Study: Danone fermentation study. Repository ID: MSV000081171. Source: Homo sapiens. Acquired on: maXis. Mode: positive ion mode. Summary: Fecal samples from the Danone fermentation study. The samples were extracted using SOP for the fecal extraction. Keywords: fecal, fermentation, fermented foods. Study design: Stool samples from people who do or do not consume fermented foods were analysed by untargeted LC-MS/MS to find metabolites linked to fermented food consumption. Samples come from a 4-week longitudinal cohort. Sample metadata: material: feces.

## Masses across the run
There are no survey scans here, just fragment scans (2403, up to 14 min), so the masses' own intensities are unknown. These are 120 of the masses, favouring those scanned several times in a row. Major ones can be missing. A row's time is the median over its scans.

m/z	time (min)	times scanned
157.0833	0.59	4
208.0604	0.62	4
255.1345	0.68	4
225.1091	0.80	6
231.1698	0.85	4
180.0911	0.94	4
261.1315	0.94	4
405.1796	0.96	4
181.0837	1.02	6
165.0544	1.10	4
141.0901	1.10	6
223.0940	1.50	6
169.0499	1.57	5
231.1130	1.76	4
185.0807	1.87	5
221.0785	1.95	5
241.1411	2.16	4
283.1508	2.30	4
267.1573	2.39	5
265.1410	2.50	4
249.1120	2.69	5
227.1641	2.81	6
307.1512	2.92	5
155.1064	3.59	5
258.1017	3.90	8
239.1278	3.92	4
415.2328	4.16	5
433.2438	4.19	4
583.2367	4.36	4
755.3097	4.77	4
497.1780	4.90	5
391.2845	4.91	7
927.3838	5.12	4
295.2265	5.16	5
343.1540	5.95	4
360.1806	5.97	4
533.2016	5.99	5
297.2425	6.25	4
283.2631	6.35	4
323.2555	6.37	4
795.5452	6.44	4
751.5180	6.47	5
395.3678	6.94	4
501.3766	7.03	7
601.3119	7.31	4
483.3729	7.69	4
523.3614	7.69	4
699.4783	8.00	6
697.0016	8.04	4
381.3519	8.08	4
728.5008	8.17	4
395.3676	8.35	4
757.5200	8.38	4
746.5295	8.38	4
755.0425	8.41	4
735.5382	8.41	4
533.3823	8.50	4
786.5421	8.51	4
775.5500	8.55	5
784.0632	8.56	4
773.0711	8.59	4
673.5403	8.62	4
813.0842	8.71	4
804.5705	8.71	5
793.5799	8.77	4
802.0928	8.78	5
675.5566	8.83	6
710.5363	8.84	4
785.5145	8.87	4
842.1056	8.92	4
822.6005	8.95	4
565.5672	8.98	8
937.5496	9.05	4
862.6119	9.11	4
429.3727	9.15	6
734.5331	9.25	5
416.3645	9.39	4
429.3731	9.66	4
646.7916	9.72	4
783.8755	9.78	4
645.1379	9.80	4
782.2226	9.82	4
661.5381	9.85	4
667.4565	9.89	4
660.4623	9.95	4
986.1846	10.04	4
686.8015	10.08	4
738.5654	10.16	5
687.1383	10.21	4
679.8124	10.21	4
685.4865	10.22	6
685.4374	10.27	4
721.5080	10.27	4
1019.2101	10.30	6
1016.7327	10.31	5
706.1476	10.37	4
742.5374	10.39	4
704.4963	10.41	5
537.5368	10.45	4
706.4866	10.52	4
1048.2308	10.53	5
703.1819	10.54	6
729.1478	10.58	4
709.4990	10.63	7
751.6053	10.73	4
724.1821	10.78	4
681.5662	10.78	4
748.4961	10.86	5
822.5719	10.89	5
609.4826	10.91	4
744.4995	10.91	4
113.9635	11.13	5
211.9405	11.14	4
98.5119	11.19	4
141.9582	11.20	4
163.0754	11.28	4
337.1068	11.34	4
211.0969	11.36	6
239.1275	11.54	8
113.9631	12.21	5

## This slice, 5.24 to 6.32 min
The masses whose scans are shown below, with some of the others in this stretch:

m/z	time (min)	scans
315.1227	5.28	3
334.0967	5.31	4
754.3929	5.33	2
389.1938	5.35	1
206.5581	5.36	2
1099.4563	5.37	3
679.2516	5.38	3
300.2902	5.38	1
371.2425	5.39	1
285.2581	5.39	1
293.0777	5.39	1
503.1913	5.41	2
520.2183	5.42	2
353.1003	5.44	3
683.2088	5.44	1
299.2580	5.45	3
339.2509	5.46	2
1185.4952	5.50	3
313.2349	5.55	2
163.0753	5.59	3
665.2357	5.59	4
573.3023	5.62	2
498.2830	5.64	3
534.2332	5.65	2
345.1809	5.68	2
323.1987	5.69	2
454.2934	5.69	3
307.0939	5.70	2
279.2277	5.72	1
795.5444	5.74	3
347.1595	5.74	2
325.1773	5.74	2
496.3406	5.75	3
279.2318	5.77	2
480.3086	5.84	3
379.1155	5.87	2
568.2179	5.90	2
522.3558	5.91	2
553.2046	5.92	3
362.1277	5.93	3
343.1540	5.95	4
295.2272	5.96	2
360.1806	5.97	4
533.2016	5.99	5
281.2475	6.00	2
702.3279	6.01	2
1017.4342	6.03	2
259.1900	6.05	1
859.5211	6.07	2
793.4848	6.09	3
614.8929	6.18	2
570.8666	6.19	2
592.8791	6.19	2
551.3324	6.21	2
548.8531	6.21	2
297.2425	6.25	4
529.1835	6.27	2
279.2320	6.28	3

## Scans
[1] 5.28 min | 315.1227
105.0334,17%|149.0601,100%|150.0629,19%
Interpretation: [M+H]+ of C18H18O5; best candidate, uncertain: Diethylene glycol dibenzoate, O=C(OCCOCCOC(=O)c1ccccc1)c1ccccc1.
Candidates for C18H18O5 [M+H]+, with the chance of each: Diethylene glycol dibenzoate, O=C(OCCOCCOC(=O)c1ccccc1)c1ccccc1 0.62; other 0.38
Annotated peaks: m/z 105.0334 C7H5O+; m/z 149.0601 C9H9O2+ (C9H10O3 lost)

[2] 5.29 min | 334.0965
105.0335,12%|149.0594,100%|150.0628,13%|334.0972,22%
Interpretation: Not annotated.

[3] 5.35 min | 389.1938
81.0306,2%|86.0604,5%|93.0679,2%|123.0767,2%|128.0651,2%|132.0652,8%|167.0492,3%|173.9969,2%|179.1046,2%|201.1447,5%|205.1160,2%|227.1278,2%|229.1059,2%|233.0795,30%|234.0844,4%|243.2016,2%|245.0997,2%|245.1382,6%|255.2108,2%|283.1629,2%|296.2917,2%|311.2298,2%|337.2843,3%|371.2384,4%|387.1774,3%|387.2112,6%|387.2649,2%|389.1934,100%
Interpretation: Tentative composition C20H30NaO6+.

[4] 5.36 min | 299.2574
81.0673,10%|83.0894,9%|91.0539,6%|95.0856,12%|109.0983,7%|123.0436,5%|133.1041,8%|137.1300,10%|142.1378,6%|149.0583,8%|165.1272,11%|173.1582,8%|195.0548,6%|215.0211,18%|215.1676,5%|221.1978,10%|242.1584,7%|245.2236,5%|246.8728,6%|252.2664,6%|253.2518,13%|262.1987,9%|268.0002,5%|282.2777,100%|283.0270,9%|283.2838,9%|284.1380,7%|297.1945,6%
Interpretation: Composition C18H35O3+; not identified further. A better scan would help confirm this. Some main peaks are unassigned, so the spectrum may be mixed.

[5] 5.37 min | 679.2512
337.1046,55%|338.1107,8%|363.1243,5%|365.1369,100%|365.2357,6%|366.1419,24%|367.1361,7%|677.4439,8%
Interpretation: Candidate ion formulas, none certain: C36H43N2O7S2+ 0.14.

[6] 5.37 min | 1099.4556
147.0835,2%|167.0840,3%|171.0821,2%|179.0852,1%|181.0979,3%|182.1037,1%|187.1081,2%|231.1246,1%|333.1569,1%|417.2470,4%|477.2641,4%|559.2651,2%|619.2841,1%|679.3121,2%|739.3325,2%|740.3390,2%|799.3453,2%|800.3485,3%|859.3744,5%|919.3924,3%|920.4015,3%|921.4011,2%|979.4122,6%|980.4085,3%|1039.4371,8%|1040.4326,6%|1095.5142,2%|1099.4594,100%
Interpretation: Neutral losses: C2H4O2 to 1039.4371, C6H12O6 to 919.3924.

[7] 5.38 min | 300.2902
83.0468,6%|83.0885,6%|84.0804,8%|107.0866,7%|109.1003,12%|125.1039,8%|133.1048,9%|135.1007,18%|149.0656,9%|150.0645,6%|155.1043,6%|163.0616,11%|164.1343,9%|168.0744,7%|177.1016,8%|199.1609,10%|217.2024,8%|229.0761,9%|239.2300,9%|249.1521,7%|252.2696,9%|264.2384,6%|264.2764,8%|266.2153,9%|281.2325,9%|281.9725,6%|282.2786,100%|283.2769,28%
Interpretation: Composition C18H38NO2+; not identified further.
Annotated peaks: m/z 84.0804 C5H10N+; m/z 109.1003 C8H13+; m/z 282.2786 C18H36NO+ (H2O lost)

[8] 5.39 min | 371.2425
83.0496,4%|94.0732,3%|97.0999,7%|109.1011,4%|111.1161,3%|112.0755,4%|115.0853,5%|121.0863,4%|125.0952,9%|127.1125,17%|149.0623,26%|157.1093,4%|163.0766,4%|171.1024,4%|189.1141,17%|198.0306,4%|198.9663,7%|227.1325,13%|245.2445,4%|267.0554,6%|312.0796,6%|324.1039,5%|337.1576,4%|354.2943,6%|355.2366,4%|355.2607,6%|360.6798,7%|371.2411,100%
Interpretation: Tentative composition C20H35O6+. A better scan would help confirm this.

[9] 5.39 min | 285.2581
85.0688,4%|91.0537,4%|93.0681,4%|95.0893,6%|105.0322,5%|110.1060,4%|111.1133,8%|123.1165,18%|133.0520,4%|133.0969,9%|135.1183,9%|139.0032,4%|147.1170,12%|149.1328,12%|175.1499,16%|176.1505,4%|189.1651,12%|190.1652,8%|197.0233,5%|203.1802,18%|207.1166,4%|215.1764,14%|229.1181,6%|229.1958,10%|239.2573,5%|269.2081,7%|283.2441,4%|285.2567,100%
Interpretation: Composition C21H33+; not identified further.

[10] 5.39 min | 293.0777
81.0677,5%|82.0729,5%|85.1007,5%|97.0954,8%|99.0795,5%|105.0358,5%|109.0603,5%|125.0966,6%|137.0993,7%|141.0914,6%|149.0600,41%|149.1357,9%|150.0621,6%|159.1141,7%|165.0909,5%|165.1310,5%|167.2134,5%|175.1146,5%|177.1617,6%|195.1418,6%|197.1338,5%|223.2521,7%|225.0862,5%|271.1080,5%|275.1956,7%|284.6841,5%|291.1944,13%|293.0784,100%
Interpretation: Tentative composition C16H14NaO4+. A better scan would help confirm this.

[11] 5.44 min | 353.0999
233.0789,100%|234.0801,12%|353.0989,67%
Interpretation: C18H18NaO6+; most likely C18H18O6 as [M+Na]+. No structure assigned.
Candidates for C18H18O6 [M+Na]+, with the chance of each: O=C(OCCOCCOC(=O)c1ccccc1O)c1ccccc1 (in silico) 0.19; other 0.81
Annotated peaks: m/z 233.0789 C11H14NaO4+ (C7H4O2 lost); m/z 353.0989 precursor

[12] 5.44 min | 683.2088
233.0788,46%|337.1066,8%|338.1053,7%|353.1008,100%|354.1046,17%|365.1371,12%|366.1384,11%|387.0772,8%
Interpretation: Comes out with scan 11, and the two masses fit one molecule, C18H18O6, as [M+Na]+ there and [2M+Na]+ here. So this ion is probably C36H36NaO12+.
Annotated peaks: m/z 233.0788 C11H14NaO4+; m/z 337.1066 C20H17O5+

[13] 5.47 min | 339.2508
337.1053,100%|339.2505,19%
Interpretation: Tentative composition C18H36NaO4+. A better scan would help confirm this. Some main peaks are unassigned, so the spectrum may be mixed.

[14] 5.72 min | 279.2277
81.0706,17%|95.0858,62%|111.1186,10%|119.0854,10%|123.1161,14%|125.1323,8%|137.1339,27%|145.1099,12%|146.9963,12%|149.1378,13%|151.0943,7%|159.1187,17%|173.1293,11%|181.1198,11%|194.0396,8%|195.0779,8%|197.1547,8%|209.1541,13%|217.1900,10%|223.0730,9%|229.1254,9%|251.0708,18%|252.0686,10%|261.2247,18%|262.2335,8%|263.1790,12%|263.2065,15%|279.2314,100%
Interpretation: By mass alone: 125.1323 C9H17+.

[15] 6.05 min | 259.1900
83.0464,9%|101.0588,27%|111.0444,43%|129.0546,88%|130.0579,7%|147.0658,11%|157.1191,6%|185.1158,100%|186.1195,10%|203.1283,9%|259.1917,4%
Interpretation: Neutral formula C14H26O4 ([M+H]+); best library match dibutyladipate, SMILES CCCCOC(=O)CCCCC(=O)OCCCC. Class: Lipids and lipid-like molecules > Fatty Acyls.
Annotated peaks: m/z 101.0588 C5H9O2+ (C9H18O2 lost); m/z 111.0444 C6H7O2+; m/z 129.0546 C6H9O3+ (C8H18O lost); m/z 259.1917 precursor

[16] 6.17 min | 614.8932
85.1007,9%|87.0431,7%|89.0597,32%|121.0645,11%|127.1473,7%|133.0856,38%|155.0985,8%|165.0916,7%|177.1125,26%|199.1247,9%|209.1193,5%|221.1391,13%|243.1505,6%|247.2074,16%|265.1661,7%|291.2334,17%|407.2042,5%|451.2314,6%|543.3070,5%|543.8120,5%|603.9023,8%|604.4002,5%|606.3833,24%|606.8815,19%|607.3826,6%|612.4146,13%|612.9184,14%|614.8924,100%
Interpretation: By mass alone: 165.0916 C10H13O2+, 133.0856 C6H13O3+, 121.0645 C8H9O+, 89.0597 C4H9O2+, 85.1007 C6H13+. Often a marker: 133.0856 (polyethylene glycol unit), 89.0597 (polyethylene glycol unit); isomers are possible.

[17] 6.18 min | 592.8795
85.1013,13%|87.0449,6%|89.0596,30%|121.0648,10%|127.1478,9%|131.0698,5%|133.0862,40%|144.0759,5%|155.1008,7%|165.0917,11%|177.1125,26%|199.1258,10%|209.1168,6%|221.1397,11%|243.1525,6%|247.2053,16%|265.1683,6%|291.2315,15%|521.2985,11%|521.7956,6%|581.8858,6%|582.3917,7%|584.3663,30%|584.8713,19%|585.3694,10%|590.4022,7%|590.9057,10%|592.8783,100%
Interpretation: By mass alone: 133.0862 C6H13O3+, 127.1478 C9H19+, 121.0648 C8H9O+, 89.0596 C4H9O2+, 85.1013 C6H13+. Often a marker: 133.0862 (polyethylene glycol unit), 89.0596 (polyethylene glycol unit); isomers are possible.

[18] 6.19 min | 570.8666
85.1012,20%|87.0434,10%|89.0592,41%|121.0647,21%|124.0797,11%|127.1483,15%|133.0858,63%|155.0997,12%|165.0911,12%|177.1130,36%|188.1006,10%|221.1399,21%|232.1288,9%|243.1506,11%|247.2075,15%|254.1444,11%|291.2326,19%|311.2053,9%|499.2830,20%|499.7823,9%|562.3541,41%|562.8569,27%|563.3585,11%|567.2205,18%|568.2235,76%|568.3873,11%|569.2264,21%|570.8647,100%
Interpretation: By mass alone: 133.0858 C6H13O3+, 127.1483 C9H19+, 121.0647 C8H9O+, 89.0592 C4H9O2+, 87.0434 C4H7O2+, 85.1012 C6H13+. Often a marker: 133.0858 (polyethylene glycol unit), 89.0592 (polyethylene glycol unit); isomers are possible.

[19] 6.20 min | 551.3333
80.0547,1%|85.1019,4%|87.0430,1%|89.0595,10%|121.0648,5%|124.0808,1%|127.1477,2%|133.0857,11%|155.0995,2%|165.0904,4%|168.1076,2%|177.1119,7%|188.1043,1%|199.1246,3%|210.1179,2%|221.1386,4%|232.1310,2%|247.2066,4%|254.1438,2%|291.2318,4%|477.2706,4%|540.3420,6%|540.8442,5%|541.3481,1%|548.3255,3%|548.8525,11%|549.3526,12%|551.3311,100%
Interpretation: By mass alone: 133.0857 C6H13O3+, 127.1477 C9H19+, 121.0648 C8H9O+, 89.0595 C4H9O2+. Often a marker: 133.0857 (polyethylene glycol unit), 89.0595 (polyethylene glycol unit); isomers are possible.

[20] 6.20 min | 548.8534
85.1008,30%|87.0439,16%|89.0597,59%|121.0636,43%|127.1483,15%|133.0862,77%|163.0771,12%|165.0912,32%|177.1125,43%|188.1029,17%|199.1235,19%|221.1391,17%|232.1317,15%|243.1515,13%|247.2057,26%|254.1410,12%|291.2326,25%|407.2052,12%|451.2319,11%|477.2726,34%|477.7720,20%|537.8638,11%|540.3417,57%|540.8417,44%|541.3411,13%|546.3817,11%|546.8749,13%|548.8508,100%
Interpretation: By mass alone: 165.0912 C10H13O2+, 133.0862 C6H13O3+, 127.1483 C9H19+, 89.0597 C4H9O2+, 87.0439 C4H7O2+, 85.1008 C6H13+. Often a marker: 133.0862 (polyethylene glycol unit), 89.0597 (polyethylene glycol unit); isomers are possible.

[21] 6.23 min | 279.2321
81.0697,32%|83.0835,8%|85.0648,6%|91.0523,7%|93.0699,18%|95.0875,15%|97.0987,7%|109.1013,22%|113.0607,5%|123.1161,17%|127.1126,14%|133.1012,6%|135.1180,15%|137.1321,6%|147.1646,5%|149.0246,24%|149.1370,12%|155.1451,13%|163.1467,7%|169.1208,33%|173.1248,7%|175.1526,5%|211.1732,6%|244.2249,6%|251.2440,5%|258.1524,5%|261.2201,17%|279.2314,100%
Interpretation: Composition C18H31O2+; not identified further.

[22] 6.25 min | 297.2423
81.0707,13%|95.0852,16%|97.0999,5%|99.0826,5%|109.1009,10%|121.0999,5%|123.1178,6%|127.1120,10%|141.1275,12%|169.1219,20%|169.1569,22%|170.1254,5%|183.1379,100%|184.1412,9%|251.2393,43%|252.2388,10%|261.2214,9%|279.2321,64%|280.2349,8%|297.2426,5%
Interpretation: C18H33O3+; most likely C18H32O3 as [M+H]+. No structure assigned.
Annotated peaks: m/z 81.0707 C6H9+; m/z 95.0852 C7H11+; m/z 109.1009 C8H13+ (C10H20O3 lost); m/z 127.1120 C8H15O+ (C10H18O2 lost); m/z 141.1275 C9H17O+ (C9H16O2 lost); m/z 169.1219 C10H17O2+ (C8H16O lost); m/z 183.1379 C11H19O2+ (C7H14O lost); m/z 261.2214 C18H29O+ (2 H2O lost); m/z 279.2321 C18H31O2+ (H2O lost); m/z 297.2426 precursor

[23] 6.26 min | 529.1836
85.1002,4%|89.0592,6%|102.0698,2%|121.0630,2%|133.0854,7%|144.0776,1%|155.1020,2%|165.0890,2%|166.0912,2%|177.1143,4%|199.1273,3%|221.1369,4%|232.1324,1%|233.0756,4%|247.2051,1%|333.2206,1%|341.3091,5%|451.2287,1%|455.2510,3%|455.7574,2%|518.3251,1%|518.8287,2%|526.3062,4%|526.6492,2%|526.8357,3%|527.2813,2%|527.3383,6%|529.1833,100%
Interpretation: Tentative composition C29H30NaO8+.

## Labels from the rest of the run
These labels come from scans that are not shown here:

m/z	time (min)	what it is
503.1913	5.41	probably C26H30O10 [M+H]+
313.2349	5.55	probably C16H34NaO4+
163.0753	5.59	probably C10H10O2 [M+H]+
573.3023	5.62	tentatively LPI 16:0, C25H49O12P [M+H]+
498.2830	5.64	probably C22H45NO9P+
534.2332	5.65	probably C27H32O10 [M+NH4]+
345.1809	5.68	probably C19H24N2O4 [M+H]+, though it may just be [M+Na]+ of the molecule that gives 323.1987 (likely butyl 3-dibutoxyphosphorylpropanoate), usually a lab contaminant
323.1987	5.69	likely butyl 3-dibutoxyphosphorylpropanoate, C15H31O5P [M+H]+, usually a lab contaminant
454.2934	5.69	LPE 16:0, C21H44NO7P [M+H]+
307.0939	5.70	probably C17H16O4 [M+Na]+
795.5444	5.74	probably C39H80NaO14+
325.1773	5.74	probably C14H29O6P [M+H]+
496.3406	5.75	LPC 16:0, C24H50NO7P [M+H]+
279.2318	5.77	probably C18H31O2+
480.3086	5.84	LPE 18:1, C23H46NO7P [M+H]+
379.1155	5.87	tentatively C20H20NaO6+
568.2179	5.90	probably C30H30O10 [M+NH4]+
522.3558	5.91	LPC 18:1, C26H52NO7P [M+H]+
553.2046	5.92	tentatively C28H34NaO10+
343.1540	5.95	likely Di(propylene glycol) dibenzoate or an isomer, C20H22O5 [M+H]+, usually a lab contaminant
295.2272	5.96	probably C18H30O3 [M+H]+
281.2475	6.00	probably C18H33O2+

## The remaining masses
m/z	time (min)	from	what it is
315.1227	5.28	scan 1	tentatively Diethylene glycol dibenzoate, C18H18O5 [M+H]+, usually a lab contaminant
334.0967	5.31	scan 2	unlabelled
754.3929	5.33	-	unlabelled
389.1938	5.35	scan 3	tentatively C20H30NaO6+
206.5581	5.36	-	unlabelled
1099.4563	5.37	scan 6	unlabelled
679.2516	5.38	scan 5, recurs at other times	unlabelled (perhaps background, or a peak's tail)
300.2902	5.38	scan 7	C18H38NO2+
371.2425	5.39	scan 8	tentatively C20H35O6+
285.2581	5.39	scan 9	probably C21H33+
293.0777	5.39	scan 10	tentatively C16H14NaO4+
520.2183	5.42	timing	probably [M+NH4]+ of the molecule that gives 503.1913 (C26H30O10)
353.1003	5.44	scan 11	probably C18H18O6 [M+Na]+
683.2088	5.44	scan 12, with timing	probably [2M+Na]+ of the molecule that gives 353.1003 (C18H18O6)
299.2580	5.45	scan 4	probably C18H35O3+ (the spectrum may be mixed)
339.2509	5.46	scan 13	tentatively C18H36NaO4+ (the spectrum may be mixed)
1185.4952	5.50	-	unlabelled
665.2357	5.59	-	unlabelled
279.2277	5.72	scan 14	unlabelled
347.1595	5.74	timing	probably [M+Na]+ of the molecule that gives 325.1773 (C14H29O6P)
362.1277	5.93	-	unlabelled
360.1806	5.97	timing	probably [M+NH4]+ of the molecule that gives 343.1540 (likely Di(propylene glycol) dibenzoate or an isomer), usually a lab contaminant
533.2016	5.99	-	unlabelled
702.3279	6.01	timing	probably [2M+NH4]+ of the molecule that gives 343.1540 (likely Di(propylene glycol) dibenzoate or an isomer), usually a lab contaminant
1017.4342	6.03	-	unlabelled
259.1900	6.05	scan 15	putatively dibutyladipate, C14H26O4 [M+H]+, usually a lab contaminant
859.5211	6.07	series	likely a PEG-type polymer or detergent, in a series with steps of C2H4O
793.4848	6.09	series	likely a PEG-type polymer or detergent, in a series with steps of C2H4O
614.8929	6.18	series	likely a PEG-type polymer or detergent, in a series with steps of C2H4O
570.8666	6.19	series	likely a PEG-type polymer or detergent, in a series with steps of C2H4O
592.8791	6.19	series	likely a PEG-type polymer or detergent, in a series with steps of C2H4O
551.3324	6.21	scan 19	unlabelled
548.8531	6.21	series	likely a PEG-type polymer or detergent, in a series with steps of C2H4O
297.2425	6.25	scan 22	probably C18H32O3 [M+H]+
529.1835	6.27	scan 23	tentatively C29H30NaO8+
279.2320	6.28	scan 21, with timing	probably [M+H-H2O]+ of the molecule that gives 297.2425 (C18H32O3)

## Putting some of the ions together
- At 5.41 min, 2 masses probably come from one molecule, C26H30O10: 503.1913 [M+H]+ and 520.2183 [M+NH4]+.
- At 5.44 min, 2 masses probably come from one molecule, C18H18O6: 353.1003 [M+Na]+ and 683.2088 [2M+Na]+.
- At 5.74 min, 2 masses probably come from one molecule, C14H29O6P: 325.1773 [M+H]+ and 347.1595 [M+Na]+.
- At 5.95 min, 3 masses probably come from one molecule, likely Di(propylene glycol) dibenzoate or an isomer (C20H22O5), usually a lab contaminant: 343.1540 [M+H]+, 360.1806 [M+NH4]+ and 702.3279 [2M+NH4]+.
- At 6.25 min, 2 masses probably come from one molecule, C18H32O3: 297.2425 [M+H]+ and 279.2320 [M+H-H2O]+.